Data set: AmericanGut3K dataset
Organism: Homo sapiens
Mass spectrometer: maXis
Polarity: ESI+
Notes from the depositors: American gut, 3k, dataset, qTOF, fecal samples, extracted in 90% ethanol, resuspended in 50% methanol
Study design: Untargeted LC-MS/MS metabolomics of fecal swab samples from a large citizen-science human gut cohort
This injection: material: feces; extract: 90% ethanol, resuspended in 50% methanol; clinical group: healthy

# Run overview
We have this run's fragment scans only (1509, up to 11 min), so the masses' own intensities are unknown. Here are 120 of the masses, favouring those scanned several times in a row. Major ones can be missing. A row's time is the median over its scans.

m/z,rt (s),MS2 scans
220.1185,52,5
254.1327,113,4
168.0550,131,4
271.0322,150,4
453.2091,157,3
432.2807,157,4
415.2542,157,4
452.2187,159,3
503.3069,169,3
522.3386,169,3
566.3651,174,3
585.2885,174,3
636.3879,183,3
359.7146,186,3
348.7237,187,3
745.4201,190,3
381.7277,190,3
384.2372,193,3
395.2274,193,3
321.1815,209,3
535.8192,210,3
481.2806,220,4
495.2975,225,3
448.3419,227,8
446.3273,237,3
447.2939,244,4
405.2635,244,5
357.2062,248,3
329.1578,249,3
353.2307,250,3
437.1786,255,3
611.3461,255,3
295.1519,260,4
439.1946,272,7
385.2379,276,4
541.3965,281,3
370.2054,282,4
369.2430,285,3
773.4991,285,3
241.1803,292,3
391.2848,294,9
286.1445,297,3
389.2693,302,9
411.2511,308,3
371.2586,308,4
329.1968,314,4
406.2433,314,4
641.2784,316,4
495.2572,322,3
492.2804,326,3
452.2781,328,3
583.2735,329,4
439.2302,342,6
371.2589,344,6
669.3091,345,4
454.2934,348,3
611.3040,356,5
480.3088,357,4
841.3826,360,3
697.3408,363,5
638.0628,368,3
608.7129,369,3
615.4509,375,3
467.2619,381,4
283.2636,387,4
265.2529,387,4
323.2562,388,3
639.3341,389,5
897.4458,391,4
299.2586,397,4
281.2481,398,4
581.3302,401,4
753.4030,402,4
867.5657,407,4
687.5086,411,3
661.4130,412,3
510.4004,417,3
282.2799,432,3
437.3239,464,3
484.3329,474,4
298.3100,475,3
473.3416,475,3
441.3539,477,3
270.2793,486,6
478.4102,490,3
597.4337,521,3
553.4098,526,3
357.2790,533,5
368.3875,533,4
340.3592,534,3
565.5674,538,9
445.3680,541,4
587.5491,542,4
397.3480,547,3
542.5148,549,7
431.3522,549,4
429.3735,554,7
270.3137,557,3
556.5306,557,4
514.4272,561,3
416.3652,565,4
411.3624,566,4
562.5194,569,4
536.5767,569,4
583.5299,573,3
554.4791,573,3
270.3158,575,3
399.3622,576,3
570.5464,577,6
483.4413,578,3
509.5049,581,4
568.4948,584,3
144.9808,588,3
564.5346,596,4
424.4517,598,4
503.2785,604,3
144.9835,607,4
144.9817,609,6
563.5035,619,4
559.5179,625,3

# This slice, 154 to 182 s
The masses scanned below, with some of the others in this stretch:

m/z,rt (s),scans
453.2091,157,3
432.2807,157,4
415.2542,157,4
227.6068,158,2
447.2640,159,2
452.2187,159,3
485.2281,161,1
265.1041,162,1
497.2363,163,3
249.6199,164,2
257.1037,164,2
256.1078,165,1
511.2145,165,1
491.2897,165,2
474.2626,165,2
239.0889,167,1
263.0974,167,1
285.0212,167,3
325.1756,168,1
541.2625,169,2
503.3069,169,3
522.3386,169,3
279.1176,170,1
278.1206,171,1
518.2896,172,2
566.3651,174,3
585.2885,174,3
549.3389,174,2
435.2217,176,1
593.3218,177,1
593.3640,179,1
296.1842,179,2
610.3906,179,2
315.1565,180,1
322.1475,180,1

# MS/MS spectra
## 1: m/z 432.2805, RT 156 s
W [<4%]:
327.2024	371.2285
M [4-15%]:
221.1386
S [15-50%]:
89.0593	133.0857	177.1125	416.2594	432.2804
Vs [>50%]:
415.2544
Likely Nonaethylene glycol, OCCOCCOCCOCCOCCOCCOCCOCCOCCO (C18H38O10, [M+NH4]+). Class: Organooxygen compounds.
Peaks: m/z 89.0593 C4H9O2+ | m/z 133.0857 C6H13O3+ | m/z 177.1125 C8H17O4+ | m/z 221.1386 C10H21O5+ | m/z 415.2544 C18H39O10+ loss of NH3 | m/z 432.2804 C18H42NO10+ (precursor)
Possible structures for C18H38O10 [M+NH4]+ (probability): Nonaethylene glycol, OCCOCCOCCOCCOCCOCCOCCOCCOCCO (87%) | something else (13%)

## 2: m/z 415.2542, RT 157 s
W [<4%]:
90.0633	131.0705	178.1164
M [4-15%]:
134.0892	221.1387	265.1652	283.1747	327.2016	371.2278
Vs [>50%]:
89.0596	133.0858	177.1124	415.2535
Elutes with scan 1, and together they fit one molecule, C18H38O10, as [M+NH4]+ there and [M+H]+ here. Nonaethylene glycol, C18H38O10, [M+H]+, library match (level 2). SMILES OCCOCCOCCOCCOCCOCCOCCOCCOCCO No standard was run, so an isomer is possible. Class: Organooxygen compounds.
Peaks: m/z 89.0596 C4H9O2+ | m/z 131.0705 C6H11O3+ | m/z 133.0858 C6H13O3+ | m/z 177.1124 C8H17O4+ | m/z 221.1387 C10H21O5+ | m/z 265.1652 C12H25O6+ | m/z 283.1747 C12H27O7+ | m/z 327.2016 C14H31O8+ loss of C4H8O2 | m/z 371.2278 C16H35O9+ loss of C2H4O | m/z 415.2535 C18H39O10+ (precursor)

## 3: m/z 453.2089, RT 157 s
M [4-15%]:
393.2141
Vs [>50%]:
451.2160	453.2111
Appears at about the same time as scan 1, and together they fit one molecule, C18H38O10, as [M+NH4]+ there and [M+K]+ here. That would make the ion C18H38KO10+.

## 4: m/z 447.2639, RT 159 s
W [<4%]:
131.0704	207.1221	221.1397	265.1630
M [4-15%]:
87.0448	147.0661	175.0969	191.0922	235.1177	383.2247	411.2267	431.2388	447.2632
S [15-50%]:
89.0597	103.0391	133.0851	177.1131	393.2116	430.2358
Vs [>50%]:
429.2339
By mass alone: 103.0391 C4H7O3+, 89.0597 C4H9O2+, 87.0448 C4H7O2+. Commonly read as 89.0597 (polyethylene glycol unit), though other structures fit. No confident formula. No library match.

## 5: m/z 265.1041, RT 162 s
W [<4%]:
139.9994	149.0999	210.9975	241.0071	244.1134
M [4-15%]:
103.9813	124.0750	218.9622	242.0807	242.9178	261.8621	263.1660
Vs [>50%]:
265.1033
Ion formula C12H18NaO5+; adduct and structure open. This ion alone may not settle the call.

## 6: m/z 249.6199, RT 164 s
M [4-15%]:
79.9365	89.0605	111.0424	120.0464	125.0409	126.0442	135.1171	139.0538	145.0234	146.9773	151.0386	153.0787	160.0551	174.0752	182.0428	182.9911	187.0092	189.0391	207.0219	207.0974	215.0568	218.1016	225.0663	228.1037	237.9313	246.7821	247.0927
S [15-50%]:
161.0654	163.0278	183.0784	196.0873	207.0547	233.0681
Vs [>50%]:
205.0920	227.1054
No confident formula. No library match.

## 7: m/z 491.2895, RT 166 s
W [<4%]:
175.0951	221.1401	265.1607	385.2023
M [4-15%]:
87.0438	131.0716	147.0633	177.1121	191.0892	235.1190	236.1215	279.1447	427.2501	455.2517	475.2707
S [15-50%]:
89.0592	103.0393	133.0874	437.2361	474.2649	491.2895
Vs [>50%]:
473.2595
Tentative composition C28H44O5P+. This spectrum alone may not be enough to confirm it.

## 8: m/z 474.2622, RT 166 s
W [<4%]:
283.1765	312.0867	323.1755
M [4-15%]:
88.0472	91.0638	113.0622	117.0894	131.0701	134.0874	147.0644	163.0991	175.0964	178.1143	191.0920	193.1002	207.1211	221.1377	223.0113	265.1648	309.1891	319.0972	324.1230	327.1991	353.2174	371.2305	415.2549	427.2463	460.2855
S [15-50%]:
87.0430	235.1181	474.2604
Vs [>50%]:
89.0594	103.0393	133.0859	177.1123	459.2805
By mass alone: 103.0393 C4H7O3+, 89.0594 C4H9O2+. Commonly read as 89.0594 (polyethylene glycol unit), though other structures fit. No confident formula. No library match.

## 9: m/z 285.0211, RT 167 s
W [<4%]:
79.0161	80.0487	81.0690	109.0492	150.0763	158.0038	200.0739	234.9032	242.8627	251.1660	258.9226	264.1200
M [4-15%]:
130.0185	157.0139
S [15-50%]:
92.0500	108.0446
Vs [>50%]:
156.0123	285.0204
Likely Sulfachloropyridazine, Nc1ccc(S(=O)(=O)Nc2ccc(Cl)nn2)cc1 (C10H9ClN4O2S, [M+H]+). Class: Benzene and substituted derivatives.
Peaks: m/z 92.0500 C6H6N+ | m/z 108.0446 C6H6NO+ | m/z 156.0123 C6H6NO2S+ | m/z 285.0204 C10H10ClN4O2S+ (precursor)
Possible structures for C10H9ClN4O2S [M+H]+ (probability): Sulfachloropyridazine, Nc1ccc(S(=O)(=O)Nc2ccc(Cl)nn2)cc1 (87%) | Sulfaclozine, Nc1ccc(S(=O)(=O)Nc2cncc(Cl)n2)cc1 (4%) | something else (9%)

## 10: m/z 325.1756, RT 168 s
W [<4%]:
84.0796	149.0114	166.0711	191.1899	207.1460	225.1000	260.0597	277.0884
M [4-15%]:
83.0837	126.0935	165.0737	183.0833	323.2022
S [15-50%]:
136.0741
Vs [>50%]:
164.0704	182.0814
Ion formula C16H25N2O5+; adduct and structure open. A better scan would help confirm this.
Peaks: m/z 164.0704 C9H10NO2+ | m/z 182.0814 C9H12NO3+

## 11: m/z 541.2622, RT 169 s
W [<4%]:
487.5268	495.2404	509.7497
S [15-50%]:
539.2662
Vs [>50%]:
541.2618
Tentative composition C22H46KO12+. This ion alone may not settle the call.

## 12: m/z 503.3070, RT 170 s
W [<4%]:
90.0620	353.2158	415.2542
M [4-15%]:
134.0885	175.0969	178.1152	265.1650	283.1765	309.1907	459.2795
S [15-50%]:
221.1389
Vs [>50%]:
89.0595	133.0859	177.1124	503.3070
[M+H]+ of undecaethylene glycol (C22H46O12); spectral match. OCCOCCOCCOCCOCCOCCOCCOCCOCCOCCOCCO Stereochemistry is not determined. Belongs to Organic oxygen compounds > Organooxygen compounds.
Peaks: m/z 89.0595 C4H9O2+ | m/z 133.0859 C6H13O3+ | m/z 175.0969 C8H15O4+ | m/z 177.1124 C8H17O4+ | m/z 221.1389 C10H21O5+ | m/z 265.1650 C12H25O6+ | m/z 283.1765 C12H27O7+ | m/z 503.3070 C22H47O12+ (precursor)

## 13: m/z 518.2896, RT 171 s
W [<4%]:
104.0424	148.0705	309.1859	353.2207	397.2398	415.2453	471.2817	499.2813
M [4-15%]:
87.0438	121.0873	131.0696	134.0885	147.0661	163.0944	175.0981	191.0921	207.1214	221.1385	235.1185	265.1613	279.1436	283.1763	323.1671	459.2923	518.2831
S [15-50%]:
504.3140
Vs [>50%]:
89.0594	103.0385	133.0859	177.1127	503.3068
By mass alone: 103.0385 C4H7O3+, 89.0594 C4H9O2+, 87.0438 C4H7O2+. Commonly read as 89.0594 (polyethylene glycol unit), though other structures fit. No confident formula. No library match.

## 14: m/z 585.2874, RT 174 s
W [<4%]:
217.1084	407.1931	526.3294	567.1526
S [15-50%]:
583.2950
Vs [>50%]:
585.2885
Tentative composition C24H50KO13+. A better scan would help confirm this.

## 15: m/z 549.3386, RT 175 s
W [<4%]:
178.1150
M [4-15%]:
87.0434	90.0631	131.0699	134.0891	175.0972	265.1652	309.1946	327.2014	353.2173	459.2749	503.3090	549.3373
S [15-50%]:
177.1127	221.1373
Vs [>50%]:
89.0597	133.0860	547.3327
By mass alone: 89.0597 C4H9O2+, 87.0434 C4H7O2+. Commonly read as 89.0597 (polyethylene glycol unit), though other structures fit. No confident formula. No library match.

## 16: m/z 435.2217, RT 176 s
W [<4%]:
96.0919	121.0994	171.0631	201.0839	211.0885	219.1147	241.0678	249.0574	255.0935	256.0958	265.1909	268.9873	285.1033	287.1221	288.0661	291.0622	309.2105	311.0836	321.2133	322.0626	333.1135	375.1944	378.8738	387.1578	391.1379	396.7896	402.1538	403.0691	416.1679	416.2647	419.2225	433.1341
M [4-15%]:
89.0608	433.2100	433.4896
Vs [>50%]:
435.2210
Tentative composition C18H36NaO10+. This ion alone may not settle the call.

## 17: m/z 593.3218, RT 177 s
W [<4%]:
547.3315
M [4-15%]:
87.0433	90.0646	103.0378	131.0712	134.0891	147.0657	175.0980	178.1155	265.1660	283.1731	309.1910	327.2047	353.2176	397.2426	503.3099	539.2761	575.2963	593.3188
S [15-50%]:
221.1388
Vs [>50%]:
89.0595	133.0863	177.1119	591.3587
By mass alone: 133.0863 C6H13O3+, 131.0712 C6H11O3+, 89.0595 C4H9O2+, 87.0433 C4H7O2+. Commonly read as 133.0863 (polyethylene glycol unit), 89.0595 (polyethylene glycol unit), though other structures fit. No confident formula. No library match.

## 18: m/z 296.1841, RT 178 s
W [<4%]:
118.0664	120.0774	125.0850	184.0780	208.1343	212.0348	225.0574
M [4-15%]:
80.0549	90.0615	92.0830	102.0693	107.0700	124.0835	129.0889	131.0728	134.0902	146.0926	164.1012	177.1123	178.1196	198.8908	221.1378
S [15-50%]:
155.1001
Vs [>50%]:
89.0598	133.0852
Tentative composition C16H26NO4+. A better scan would help confirm this.
Peaks: m/z 107.0700 C4H11O3+

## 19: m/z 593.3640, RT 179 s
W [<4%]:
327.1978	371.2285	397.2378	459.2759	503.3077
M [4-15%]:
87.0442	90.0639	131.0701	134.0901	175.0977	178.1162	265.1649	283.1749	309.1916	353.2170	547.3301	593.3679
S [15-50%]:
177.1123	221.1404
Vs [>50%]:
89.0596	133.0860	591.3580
By mass alone: 89.0596 C4H9O2+, 87.0442 C4H7O2+. Commonly read as 89.0596 (polyethylene glycol unit), though other structures fit. No confident formula. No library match.

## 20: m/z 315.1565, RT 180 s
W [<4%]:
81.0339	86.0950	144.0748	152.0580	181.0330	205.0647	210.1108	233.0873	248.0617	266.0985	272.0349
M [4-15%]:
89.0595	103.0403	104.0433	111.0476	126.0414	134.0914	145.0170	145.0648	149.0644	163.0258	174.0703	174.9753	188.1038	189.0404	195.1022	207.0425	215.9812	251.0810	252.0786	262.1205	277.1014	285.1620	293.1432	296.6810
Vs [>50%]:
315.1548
By mass alone: 89.0595 C4H9O2+, 81.0339 C5H5O+. Commonly read as 89.0595 (polyethylene glycol unit), though other structures fit. No confident formula. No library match.

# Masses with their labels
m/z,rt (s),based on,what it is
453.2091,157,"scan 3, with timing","probably [M+K]+ of the molecule that gives 415.2542 (putatively Nonaethylene glycol), usually a lab contaminant"
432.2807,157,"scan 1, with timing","probably [M+NH4]+ of the molecule that gives 415.2542 (putatively Nonaethylene glycol), usually a lab contaminant"
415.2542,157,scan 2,"putatively Nonaethylene glycol, C18H38O10 [M+H]+, usually a lab contaminant"
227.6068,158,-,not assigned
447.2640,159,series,"probably a PEG-type polymer or detergent, one of a series 44.026 Da apart in neutral mass"
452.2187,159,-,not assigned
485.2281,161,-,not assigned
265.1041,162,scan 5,probably C12H18NaO5+
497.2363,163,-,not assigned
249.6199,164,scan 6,not assigned
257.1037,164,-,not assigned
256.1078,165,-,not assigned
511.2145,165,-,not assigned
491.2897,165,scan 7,"tentatively C28H44O5P+, in a PEG-type series, so probably a contaminant"
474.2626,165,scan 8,not assigned
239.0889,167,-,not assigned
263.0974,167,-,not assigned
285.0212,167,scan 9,"likely Sulfachloropyridazine, C10H9ClN4O2S [M+H]+, often an added standard"
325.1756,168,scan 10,probably C16H25N2O5+
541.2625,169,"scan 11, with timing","probably [M+K]+ of the molecule that gives 503.3069 (putatively undecaethylene glycol), usually a lab contaminant"
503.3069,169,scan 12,"putatively undecaethylene glycol, C22H46O12 [M+H]+, usually a lab contaminant"
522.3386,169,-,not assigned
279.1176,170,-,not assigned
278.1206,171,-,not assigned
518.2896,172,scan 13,not assigned
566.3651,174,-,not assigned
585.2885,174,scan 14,tentatively C24H50KO13+
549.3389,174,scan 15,not assigned
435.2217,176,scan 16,tentatively C18H36NaO10+
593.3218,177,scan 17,not assigned
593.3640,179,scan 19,not assigned
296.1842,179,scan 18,tentatively C16H26NO4+
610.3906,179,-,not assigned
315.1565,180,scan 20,not assigned
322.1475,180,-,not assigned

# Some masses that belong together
- At 157 s, 3 masses probably come from one molecule, putatively Nonaethylene glycol (C18H38O10), usually a lab contaminant: 415.2542 [M+H]+, 432.2807 [M+NH4]+ and 453.2091 [M+K]+.
- At 169 s, 2 masses probably come from one molecule, putatively undecaethylene glycol (C22H46O12), usually a lab contaminant: 503.3069 [M+H]+ and 541.2625 [M+K]+.